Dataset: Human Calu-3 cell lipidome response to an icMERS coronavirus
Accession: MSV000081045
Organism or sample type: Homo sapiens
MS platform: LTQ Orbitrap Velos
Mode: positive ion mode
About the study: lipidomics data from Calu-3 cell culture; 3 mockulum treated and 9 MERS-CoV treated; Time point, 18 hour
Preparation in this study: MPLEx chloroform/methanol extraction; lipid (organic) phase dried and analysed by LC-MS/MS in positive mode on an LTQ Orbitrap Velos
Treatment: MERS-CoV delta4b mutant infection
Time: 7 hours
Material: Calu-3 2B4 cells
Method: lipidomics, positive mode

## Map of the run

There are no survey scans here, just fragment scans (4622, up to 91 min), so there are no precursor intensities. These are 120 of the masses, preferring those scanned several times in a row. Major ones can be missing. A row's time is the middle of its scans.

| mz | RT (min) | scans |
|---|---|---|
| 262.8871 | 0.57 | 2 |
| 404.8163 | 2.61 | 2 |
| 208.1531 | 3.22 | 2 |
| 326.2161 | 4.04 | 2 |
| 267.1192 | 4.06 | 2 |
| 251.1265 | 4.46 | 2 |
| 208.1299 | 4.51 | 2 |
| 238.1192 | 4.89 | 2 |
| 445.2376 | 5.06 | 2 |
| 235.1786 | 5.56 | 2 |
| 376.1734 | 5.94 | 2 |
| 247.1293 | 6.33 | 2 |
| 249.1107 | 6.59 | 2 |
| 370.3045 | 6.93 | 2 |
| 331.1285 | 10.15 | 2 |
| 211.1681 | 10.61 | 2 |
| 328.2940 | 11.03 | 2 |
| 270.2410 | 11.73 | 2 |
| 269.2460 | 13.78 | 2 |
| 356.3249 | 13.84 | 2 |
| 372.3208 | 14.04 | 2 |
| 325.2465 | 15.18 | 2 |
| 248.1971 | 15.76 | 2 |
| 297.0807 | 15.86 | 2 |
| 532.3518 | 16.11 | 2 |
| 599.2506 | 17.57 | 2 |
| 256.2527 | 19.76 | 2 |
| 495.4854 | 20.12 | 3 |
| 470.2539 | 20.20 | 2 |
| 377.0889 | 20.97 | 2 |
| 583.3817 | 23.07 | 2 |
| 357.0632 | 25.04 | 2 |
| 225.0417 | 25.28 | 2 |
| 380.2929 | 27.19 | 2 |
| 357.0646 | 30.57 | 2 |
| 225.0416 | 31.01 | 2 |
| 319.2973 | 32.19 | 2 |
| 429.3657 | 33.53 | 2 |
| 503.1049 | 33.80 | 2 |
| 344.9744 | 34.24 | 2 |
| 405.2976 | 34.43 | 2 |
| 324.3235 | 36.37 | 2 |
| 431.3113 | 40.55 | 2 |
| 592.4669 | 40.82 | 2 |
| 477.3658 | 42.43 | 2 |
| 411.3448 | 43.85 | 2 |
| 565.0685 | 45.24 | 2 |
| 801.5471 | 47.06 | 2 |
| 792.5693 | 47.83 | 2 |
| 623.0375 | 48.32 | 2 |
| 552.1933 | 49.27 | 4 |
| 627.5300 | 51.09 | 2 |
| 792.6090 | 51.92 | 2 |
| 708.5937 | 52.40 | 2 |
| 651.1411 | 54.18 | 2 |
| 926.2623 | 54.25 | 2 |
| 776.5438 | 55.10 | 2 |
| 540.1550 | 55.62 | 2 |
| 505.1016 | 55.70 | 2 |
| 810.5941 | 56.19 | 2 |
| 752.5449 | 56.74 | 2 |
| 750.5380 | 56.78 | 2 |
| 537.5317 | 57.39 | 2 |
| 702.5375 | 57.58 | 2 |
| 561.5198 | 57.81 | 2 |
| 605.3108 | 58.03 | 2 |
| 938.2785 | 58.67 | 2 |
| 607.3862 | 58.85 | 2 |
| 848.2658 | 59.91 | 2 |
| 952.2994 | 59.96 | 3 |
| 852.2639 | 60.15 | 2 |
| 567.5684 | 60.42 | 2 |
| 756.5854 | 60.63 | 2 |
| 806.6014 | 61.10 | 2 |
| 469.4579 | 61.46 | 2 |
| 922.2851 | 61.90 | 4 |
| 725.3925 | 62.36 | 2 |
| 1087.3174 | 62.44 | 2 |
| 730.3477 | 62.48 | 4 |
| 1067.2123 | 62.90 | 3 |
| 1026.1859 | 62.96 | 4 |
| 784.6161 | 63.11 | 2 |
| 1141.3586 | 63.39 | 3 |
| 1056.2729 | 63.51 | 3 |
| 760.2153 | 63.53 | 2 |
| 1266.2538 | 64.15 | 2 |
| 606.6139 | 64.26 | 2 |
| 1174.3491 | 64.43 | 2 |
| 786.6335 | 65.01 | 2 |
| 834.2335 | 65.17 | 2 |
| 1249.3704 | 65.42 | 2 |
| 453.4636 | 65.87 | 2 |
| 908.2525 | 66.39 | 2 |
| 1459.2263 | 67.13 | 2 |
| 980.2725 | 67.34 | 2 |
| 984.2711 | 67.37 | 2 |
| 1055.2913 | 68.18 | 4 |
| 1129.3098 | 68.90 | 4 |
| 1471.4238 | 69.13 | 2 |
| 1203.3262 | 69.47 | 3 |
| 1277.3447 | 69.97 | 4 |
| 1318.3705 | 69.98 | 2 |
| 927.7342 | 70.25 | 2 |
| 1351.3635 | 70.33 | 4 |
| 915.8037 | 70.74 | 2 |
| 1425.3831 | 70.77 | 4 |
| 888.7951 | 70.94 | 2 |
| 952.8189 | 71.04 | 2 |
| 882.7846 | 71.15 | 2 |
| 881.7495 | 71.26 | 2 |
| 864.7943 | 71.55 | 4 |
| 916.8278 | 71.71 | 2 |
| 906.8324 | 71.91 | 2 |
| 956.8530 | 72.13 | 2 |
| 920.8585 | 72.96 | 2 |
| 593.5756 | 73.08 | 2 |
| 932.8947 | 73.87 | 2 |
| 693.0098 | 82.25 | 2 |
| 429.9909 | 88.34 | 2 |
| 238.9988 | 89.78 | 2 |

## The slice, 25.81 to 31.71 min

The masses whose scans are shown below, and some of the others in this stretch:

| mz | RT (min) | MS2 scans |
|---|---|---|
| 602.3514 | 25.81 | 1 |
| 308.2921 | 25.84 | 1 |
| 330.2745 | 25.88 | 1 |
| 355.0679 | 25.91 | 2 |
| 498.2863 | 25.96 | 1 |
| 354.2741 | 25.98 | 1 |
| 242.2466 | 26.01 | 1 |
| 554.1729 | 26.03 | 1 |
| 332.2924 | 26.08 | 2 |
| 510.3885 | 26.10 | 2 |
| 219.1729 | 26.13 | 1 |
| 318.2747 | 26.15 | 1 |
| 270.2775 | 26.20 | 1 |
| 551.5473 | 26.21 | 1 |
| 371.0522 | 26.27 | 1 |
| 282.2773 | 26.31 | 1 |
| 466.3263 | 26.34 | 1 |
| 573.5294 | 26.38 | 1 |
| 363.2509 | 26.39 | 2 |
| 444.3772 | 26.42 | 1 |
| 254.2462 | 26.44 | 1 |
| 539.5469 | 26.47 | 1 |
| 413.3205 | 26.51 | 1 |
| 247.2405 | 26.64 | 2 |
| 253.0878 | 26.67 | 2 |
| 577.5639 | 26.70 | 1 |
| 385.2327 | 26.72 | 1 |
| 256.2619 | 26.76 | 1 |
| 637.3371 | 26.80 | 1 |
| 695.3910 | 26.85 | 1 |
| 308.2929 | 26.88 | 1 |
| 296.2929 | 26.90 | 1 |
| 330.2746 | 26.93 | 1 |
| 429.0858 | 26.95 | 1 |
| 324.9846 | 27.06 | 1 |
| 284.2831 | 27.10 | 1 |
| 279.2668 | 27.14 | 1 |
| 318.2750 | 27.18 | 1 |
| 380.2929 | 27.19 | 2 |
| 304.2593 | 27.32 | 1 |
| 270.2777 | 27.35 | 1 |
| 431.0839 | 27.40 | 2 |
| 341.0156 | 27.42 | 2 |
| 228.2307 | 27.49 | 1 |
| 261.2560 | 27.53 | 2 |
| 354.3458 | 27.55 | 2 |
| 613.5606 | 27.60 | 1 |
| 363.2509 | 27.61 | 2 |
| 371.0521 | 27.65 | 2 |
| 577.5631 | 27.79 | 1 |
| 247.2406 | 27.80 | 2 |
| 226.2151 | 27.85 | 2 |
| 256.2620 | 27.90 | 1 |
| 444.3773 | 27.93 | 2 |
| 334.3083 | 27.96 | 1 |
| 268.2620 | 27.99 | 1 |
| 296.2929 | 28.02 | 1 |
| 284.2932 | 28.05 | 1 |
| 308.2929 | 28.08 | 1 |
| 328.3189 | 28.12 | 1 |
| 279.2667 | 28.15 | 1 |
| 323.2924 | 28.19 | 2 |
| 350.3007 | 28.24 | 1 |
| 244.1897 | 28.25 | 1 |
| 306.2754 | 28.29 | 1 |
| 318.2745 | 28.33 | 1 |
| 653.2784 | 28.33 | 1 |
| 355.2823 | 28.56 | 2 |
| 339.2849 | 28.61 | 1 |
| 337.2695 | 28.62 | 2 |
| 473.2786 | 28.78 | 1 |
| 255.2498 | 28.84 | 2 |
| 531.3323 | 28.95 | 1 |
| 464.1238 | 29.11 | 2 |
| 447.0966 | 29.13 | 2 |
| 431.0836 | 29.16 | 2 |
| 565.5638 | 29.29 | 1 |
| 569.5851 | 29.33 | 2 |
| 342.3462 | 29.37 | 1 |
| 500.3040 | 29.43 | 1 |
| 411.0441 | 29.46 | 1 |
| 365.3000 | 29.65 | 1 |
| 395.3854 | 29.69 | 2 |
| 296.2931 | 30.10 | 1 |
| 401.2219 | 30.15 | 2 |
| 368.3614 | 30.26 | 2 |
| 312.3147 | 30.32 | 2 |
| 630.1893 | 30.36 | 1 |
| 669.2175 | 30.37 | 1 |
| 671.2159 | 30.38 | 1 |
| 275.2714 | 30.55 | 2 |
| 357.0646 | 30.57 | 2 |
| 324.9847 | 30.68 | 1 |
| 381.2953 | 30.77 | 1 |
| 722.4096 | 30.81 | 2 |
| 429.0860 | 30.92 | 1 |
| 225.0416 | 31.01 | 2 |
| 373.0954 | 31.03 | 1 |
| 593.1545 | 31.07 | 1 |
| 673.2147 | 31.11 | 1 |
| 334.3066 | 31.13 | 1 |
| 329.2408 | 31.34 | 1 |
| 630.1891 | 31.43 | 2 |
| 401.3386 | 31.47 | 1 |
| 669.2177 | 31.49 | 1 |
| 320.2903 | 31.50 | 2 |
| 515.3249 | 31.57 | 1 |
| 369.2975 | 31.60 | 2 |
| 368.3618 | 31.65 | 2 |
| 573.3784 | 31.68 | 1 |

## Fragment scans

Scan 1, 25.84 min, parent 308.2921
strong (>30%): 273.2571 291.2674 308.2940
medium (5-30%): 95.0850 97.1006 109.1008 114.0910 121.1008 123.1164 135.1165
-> Likely the lipid FA 20:2 amide (C20H37NO, [M+H]+).
Peak formulas, by exact mass:
- 308.2940 = C20H38NO+ (precursor)
- 291.2674 = C20H35O+ loss of NH3
- 273.2571 = C20H33+ loss of H2O + NH3
- 135.1165 = C10H15+
- 123.1164 = C9H15+
- 121.1008 = C9H13+
- 114.0910 = C6H12NO+
- 109.1008 = C8H13+
- 97.1006 = C7H13+
- 95.0850 = C7H11+

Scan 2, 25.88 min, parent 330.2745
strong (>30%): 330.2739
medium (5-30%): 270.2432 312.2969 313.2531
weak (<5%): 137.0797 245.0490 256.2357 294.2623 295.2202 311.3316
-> Elutes with scan 1, and the two masses fit one molecule, C20H37NO, as [M+H]+ there and [M+Na]+ here. That would make the ion C20H37NNaO+.

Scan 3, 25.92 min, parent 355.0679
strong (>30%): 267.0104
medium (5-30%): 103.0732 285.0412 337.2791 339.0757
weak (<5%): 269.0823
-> Reads as siloxane background ion. A better scan would help confirm this.

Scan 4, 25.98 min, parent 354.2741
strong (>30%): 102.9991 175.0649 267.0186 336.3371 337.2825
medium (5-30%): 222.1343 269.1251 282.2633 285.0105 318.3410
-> Best ion formula, uncertain: C22H37NNaO+. Another ion of the same compound would help confirm this. Much of the strong signal is not assigned to this ion.

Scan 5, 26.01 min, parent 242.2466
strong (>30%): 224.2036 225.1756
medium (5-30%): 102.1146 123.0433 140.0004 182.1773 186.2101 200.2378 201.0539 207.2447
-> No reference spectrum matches. Formula: undetermined. Neutral losses: C2H2O to 200.2378.

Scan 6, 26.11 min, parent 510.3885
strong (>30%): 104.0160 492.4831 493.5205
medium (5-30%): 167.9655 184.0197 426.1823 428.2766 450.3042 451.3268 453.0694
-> Best ion formula, uncertain: C26H57NO6P+. Much of the strong signal is not assigned to this ion.

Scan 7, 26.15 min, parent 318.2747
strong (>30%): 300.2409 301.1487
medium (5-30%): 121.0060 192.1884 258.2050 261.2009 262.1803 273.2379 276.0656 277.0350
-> Composition C19H37NNaO+; not identified further. Another ion of the same compound would help confirm this.

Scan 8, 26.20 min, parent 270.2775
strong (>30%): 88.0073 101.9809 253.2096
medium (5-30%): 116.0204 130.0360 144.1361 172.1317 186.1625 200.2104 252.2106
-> Best ion formula, uncertain: C17H36NO+.

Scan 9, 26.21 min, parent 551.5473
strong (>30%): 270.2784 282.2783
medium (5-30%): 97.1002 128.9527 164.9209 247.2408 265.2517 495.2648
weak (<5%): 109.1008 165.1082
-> C35H71N2O2+; most likely C35H70N2O2 as [M+H]+. No structure assigned.
Ranked candidates for C35H70N2O2 [M+H]+:
- N-[(heptadecanoylamino)methyl]heptadecanamide, CCCCCCCCCCCCCCCCC(=O)NCNC(=O)CCCCCCCCCCCCCCCC, p=43%
- CC(C)CCCCCCCCCCCCCC(=O)NCNC(=O)CCCCCCCCCCCCCC(C)C (in silico), p=3%
- something else, p=54%
Peak formulas, by exact mass:
- 282.2783 = C18H36NO+
- 270.2784 = C17H36NO+
- 265.2517 = C18H33O+
- 247.2408 = C18H31+
- 97.1002 = C7H13+

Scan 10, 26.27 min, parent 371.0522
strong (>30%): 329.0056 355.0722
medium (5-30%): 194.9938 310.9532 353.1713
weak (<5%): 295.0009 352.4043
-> Reads as metal adduct ion. A better scan would help confirm this.

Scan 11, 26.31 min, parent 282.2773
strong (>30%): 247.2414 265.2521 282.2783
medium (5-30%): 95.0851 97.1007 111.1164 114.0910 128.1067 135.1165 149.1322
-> A weak lead: FA 18:1 amide, C18H35NO, [M+H]+.
Peak formulas, by exact mass:
- 282.2783 = C18H36NO+ (precursor)
- 265.2521 = C18H33O+ loss of NH3
- 247.2414 = C18H31+ loss of H2O + NH3
- 149.1322 = C11H17+
- 135.1165 = C10H15+
- 128.1067 = C7H14NO+
- 114.0910 = C6H12NO+
- 111.1164 = C8H15+
- 97.1007 = C7H13+
- 95.0851 = C7H11+

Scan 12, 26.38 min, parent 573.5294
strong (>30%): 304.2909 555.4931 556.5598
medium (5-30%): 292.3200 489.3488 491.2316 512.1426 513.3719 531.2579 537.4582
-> Best ion formula, uncertain: C35H70N2NaO2+. Another ion of the same compound would help confirm this. Much of the strong signal is not assigned to this ion.

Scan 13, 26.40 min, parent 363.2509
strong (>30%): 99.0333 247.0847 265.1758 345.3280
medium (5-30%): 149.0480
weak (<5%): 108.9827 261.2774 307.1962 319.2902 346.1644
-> Composition C22H35O4+; not identified further. A better scan would help confirm this. Much of the strong signal is not assigned to this ion.

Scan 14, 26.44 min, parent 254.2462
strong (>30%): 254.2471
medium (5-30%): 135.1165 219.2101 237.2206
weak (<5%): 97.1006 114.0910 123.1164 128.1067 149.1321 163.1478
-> A weak lead: FA 16:1 amide, C16H31NO, [M+H]+.
Peak formulas, by exact mass:
- 254.2471 = C16H32NO+ (precursor)
- 237.2206 = C16H29O+ loss of NH3
- 219.2101 = C16H27+ loss of H2O + NH3
- 135.1165 = C10H15+
- 128.1067 = C7H14NO+
- 123.1164 = C9H15+
- 114.0910 = C6H12NO+
- 97.1006 = C7H13+

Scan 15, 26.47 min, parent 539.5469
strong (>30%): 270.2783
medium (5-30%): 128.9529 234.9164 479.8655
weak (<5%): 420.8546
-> Best ion formula, uncertain: C34H71N2O2+.
Peak formulas, by exact mass:
- 270.2783 = C17H36NO+

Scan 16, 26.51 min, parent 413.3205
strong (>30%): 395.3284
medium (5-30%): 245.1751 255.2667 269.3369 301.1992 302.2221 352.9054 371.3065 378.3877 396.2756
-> Best ion formula, uncertain: C22H46NaO5+. Another ion of the same compound would help confirm this.

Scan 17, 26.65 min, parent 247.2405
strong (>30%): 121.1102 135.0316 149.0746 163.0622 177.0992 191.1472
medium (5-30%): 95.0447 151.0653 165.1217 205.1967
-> Composition C18H31+; not identified further. A better scan would help confirm this. Much of the strong signal is not assigned to this ion.

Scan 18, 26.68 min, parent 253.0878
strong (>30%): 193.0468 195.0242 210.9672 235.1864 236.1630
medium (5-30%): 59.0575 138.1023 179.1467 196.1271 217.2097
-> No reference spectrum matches. Formula: undetermined. Fragments with one fitting formula: 138.1023 C7H12N3+.

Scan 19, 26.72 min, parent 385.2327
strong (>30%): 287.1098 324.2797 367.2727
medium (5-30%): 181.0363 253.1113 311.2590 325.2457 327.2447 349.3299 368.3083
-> Best ion formula, uncertain: C22H34NaO4+. A better scan would help confirm this.

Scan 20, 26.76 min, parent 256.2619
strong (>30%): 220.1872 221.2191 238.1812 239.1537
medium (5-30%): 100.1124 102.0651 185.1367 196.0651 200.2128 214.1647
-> Best ion formula, uncertain: C16H34NO+. Much of the strong signal is not assigned to this ion.

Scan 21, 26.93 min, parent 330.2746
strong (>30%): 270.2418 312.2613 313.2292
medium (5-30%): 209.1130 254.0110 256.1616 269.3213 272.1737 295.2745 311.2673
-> Composition C20H37NNaO+; not identified further. Another ion of the same compound would help confirm this.

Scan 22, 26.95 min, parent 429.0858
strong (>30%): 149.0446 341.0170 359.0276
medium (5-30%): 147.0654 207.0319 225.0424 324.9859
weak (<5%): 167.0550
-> Reads as siloxane background ion.

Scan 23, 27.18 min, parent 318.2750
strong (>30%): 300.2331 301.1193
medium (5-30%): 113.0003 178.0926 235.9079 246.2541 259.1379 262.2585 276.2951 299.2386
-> Composition C19H37NNaO+; not identified further. Another ion of the same compound would help confirm this.

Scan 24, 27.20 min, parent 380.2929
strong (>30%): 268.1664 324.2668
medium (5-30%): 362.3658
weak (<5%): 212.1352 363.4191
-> Composition C26H38NO+; not identified further. A better scan would help confirm this.

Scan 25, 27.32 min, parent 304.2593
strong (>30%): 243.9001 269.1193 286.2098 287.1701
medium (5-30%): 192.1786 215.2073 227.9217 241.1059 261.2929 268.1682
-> Composition C18H35NNaO+; not identified further. Another ion of the same compound would help confirm this.

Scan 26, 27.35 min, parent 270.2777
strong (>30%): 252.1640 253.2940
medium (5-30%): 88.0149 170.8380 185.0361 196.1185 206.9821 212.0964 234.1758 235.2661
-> Best ion formula, uncertain: C17H36NO+. A better scan would help confirm this. Much of the strong signal is not assigned to this ion.

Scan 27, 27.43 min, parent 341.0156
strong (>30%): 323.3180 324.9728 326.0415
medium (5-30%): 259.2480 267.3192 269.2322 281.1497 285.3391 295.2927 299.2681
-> Reads as inorganic or metal-containing ion. A better scan would help confirm this.

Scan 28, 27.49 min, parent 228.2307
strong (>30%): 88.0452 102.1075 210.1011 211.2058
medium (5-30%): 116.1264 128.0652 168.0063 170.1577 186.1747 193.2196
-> Best ion formula, uncertain: C14H30NO+. Much of the strong signal is not assigned to this ion.

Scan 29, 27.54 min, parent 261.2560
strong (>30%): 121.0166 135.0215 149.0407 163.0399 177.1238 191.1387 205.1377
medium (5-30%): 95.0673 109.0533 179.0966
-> Composition C19H33+; not identified further. A better scan would help confirm this. Much of the strong signal is not assigned to this ion.

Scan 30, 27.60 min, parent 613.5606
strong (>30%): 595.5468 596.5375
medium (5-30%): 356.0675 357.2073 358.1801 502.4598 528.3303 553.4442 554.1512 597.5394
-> Best ion formula, uncertain: C38H74N2NaO2+. Another ion of the same compound would help confirm this.

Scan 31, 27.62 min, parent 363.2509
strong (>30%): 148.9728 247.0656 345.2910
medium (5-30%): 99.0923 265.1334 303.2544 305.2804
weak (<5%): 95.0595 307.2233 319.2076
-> Composition C22H35O4+; not identified further. A better scan would help confirm this. Much of the strong signal is not assigned to this ion.

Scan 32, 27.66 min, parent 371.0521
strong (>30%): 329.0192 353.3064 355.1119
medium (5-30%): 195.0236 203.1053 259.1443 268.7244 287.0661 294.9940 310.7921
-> Reads as metal adduct ion. A better scan would help confirm this.

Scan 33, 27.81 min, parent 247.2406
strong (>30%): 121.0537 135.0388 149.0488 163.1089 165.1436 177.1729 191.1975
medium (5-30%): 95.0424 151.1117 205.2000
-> Composition C18H31+; not identified further. A better scan would help confirm this. Much of the strong signal is not assigned to this ion.

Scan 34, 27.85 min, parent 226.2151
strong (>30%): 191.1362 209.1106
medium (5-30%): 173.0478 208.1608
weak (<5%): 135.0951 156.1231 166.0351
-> Composition C14H28NO+; not identified further. A better scan would help confirm this. Much of the strong signal is not assigned to this ion.

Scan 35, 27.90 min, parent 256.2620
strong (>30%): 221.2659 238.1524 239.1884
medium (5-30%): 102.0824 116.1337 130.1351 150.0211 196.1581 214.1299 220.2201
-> Best ion formula, uncertain: C16H34NO+. A better scan would help confirm this. Much of the strong signal is not assigned to this ion.

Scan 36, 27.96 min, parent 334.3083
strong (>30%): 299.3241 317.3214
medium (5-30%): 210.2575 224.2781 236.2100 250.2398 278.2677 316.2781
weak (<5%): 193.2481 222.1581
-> Best ion formula, uncertain: C22H40NO+. Much of the strong signal is not assigned to this ion.

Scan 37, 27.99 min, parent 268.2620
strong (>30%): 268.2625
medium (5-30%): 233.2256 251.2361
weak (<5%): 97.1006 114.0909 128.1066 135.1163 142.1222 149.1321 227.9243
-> A weak lead: FA 17:1 amide, C17H33NO, [M+H]+.
Peak formulas, by exact mass:
- 268.2625 = C17H34NO+ (precursor)
- 251.2361 = C17H31O+ loss of NH3
- 233.2256 = C17H29+ loss of H2O + NH3
- 142.1222 = C8H16NO+
- 135.1163 = C10H15+
- 128.1066 = C7H14NO+
- 114.0909 = C6H12NO+
- 97.1006 = C7H13+

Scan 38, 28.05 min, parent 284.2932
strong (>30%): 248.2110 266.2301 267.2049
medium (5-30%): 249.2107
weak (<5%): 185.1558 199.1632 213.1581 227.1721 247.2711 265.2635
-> Best ion formula, uncertain: C18H38NO+. Much of the strong signal is not assigned to this ion.

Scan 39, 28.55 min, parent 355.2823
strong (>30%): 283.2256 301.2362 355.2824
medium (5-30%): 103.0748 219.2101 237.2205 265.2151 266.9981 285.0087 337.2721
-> Composition C21H39O4+; not identified further.
Ranked candidates for C21H38O4 [M+H]+:
- 1,6-dioxacyclotricosane-7,23-dione, O=C1CCCCCCCCCCCCCCCC(=O)OCCCCO1, p=25%
- something else, p=75%
Peak formulas, by exact mass:
- 355.2824 = C21H39O4+ (precursor)
- 337.2721 = C21H37O3+ loss of H2O
- 301.2362 = C17H33O4+ loss of C4H6
- 283.2256 = C17H31O3+ loss of C4H8O
- 265.2151 = C17H29O2+ loss of C4H10O2
- 237.2205 = C16H29O+
- 219.2101 = C16H27+
- 103.0748 = C5H11O2+

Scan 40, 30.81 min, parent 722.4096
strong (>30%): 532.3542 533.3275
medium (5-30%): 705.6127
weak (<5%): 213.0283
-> Tentatively Antioxidant TH-1790, Cc1cc(C(C)(C)C)c(O)c(C)c1Cn1c(=O)n(Cc2c(C)cc(C(C)(C)C)c(O)c2C)c(=O)n(Cc2c(C)cc(C(C)(C)C)c(O)c2C)c1=O (C42H57N3O6, [M+Na]+). Likely class: Benzene and substituted derivatives. A better scan would help confirm this.
Ranked candidates for C42H57N3O6 [M+Na]+:
- Antioxidant TH-1790, Cc1cc(C(C)(C)C)c(O)c(C)c1Cn1c(=O)n(Cc2c(C)cc(C(C)(C)C)c(O)c2C)c(=O)n(Cc2c(C)cc(C(C)(C)C)c(O)c2C)c1=O, p=53%
- CCc1cc(Cn2c(=O)n(Cc3cc(CC)c(O)c(C(C)(C)C)c3)c(=O)n(Cc3cc(CC)c(O)c(C(C)(C)C)c3)c2=O)cc(C(C)(C)C)c1O, p=3%
- CC(C)c1cc(Cn2c(=O)n(Cc3cc(C(C)C)c(O)c(C(C)C)c3)c(=O)n(Cc3cc(C(C)C)c(O)c(C(C)C)c3)c2=O)cc(C(C)C)c1O, p=3%
- something else, p=41%
Peak formulas, by exact mass:
- 533.3275 = C37H43NO2+•

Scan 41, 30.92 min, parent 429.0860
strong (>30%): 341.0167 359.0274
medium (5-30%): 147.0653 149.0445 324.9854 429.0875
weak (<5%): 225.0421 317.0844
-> Reads as siloxane background ion.

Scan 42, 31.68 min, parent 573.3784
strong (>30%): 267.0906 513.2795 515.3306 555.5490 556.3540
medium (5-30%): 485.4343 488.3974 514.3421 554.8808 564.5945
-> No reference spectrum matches. Formula: undetermined. Neutral losses: NH3 to 556.3540.

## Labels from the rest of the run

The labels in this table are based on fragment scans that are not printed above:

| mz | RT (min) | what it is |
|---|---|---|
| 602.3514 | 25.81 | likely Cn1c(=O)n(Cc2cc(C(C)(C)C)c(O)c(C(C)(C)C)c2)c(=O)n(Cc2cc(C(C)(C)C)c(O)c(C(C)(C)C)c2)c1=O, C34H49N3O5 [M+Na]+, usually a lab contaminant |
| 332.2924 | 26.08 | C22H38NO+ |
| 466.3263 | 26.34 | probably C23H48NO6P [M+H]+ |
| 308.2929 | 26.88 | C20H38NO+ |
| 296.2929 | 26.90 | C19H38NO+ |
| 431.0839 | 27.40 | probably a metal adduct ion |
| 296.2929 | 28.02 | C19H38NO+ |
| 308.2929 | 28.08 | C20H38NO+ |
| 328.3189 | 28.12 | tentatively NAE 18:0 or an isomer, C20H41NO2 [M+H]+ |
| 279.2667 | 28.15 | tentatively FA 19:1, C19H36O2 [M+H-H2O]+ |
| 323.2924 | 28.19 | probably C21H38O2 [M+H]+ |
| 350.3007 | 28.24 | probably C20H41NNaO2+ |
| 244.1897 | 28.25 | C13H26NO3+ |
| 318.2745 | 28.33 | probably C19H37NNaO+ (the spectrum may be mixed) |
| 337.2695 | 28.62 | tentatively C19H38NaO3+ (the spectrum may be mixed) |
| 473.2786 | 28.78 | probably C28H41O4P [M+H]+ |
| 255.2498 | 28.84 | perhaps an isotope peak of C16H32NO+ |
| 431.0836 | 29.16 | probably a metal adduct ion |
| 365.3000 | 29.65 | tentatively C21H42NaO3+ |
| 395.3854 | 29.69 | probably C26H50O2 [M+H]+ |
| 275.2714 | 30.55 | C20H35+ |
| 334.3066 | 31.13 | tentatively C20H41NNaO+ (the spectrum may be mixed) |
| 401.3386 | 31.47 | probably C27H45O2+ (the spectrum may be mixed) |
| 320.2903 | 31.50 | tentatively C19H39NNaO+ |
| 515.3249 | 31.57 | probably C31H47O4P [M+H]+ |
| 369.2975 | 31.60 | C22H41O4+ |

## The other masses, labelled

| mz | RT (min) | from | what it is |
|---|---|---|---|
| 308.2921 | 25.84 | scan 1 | likely FA 20:2 amide, C20H37NO [M+H]+ |
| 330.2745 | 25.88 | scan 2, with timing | probably [M+Na]+ of the molecule that gives 308.2921 (likely FA 20:2 amide) |
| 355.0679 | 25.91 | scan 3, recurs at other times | probably a siloxane background ion (perhaps background, or a peak's tail) |
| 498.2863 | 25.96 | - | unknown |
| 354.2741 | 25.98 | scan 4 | tentatively C22H37NNaO+ (the spectrum may be mixed) |
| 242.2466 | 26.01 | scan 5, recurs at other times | unknown (perhaps background, or a peak's tail) |
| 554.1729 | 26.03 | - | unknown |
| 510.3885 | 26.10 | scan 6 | tentatively C26H57NO6P+ (the spectrum may be mixed) |
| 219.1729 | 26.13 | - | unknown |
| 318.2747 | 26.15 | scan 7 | probably C19H37NNaO+ |
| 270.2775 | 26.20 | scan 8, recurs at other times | tentatively C17H36NO+ (perhaps background, or a peak's tail) |
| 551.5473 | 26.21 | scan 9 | probably C35H70N2O2 [M+H]+ |
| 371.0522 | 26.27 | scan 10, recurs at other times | probably a metal adduct ion (perhaps background, or a peak's tail) |
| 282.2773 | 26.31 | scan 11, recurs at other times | tentatively FA 18:1 amide, C18H35NO [M+H]+, usually a lab contaminant (perhaps background, or a peak's tail) |
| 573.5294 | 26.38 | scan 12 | tentatively C35H70N2NaO2+ (the spectrum may be mixed) |
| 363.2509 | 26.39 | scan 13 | probably C22H35O4+ (the spectrum may be mixed) |
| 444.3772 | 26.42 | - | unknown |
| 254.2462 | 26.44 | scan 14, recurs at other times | tentatively FA 16:1 amide, C16H31NO [M+H]+ (perhaps background, or a peak's tail) |
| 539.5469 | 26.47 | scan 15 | tentatively C34H71N2O2+ |
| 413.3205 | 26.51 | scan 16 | tentatively C22H46NaO5+ |
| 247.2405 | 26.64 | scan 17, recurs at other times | probably C18H31+ (the spectrum may be mixed) (perhaps background, or a peak's tail) |
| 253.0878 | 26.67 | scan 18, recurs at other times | unknown (perhaps background, or a peak's tail) |
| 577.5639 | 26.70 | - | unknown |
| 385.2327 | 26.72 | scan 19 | tentatively C22H34NaO4+ |
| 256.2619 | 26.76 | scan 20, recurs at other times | tentatively C16H34NO+ (the spectrum may be mixed) (perhaps background, or a peak's tail) |
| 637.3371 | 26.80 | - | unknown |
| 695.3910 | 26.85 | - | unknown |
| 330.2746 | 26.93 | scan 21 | probably C20H37NNaO+ |
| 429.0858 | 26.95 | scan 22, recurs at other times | probably a siloxane background ion (perhaps background, or a peak's tail) |
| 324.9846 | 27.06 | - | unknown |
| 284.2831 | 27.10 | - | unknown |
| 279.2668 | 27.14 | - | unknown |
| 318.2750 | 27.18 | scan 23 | probably C19H37NNaO+ |
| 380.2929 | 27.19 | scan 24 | probably C26H38NO+ |
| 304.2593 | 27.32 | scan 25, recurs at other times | probably C18H35NNaO+ (perhaps background, or a peak's tail) |
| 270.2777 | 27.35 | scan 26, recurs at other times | tentatively C17H36NO+ (the spectrum may be mixed) (perhaps background, or a peak's tail) |
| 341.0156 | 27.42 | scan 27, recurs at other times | probably an inorganic or metal-containing ion (perhaps background, or a peak's tail) |
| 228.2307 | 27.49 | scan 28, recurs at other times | tentatively C14H30NO+ (the spectrum may be mixed) (perhaps background, or a peak's tail) |
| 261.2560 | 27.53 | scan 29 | probably C19H33+ (the spectrum may be mixed) |
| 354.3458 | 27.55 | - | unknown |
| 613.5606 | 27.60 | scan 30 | tentatively C38H74N2NaO2+ |
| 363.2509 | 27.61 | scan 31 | probably C22H35O4+ (the spectrum may be mixed) |
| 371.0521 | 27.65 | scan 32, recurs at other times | probably a metal adduct ion (perhaps background, or a peak's tail) |
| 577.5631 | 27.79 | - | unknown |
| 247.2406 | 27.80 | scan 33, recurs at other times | probably C18H31+ (the spectrum may be mixed) (perhaps background, or a peak's tail) |
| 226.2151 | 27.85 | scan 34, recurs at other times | probably C14H28NO+ (the spectrum may be mixed) (perhaps background, or a peak's tail) |
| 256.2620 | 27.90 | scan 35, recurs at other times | tentatively C16H34NO+ (the spectrum may be mixed) (perhaps background, or a peak's tail) |
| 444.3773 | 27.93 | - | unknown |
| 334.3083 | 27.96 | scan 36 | tentatively C22H40NO+ (the spectrum may be mixed) |
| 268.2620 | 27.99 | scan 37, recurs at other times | tentatively FA 17:1 amide, C17H33NO [M+H]+, usually a lab contaminant (perhaps background, or a peak's tail) |
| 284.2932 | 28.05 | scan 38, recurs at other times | tentatively C18H38NO+ (the spectrum may be mixed) (perhaps background, or a peak's tail) |
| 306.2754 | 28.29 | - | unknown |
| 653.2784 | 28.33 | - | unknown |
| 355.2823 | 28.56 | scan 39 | C21H39O4+ |
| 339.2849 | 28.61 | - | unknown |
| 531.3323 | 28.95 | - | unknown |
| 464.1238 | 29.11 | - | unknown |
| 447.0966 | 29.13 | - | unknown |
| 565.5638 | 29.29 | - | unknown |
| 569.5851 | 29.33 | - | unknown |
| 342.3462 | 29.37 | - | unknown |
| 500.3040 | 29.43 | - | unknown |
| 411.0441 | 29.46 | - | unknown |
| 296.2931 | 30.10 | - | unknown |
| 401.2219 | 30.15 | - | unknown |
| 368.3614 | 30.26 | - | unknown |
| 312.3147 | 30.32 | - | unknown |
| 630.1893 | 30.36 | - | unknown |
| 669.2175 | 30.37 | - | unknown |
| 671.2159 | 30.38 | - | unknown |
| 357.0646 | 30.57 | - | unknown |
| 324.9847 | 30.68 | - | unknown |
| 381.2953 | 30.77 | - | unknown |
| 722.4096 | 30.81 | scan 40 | tentatively Antioxidant TH-1790, C42H57N3O6 [M+Na]+, usually a lab contaminant |
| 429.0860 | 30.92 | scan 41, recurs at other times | probably a siloxane background ion (perhaps background, or a peak's tail) |
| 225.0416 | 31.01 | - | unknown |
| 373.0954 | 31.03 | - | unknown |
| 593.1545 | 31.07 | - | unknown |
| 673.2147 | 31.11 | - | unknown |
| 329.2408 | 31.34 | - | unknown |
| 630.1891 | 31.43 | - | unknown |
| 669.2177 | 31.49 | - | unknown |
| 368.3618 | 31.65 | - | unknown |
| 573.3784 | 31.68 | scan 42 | unknown |

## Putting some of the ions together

- At 25.84 min, 2 masses probably come from one molecule, likely FA 20:2 amide (C20H37NO): 308.2921 [M+H]+ and 330.2745 [M+Na]+.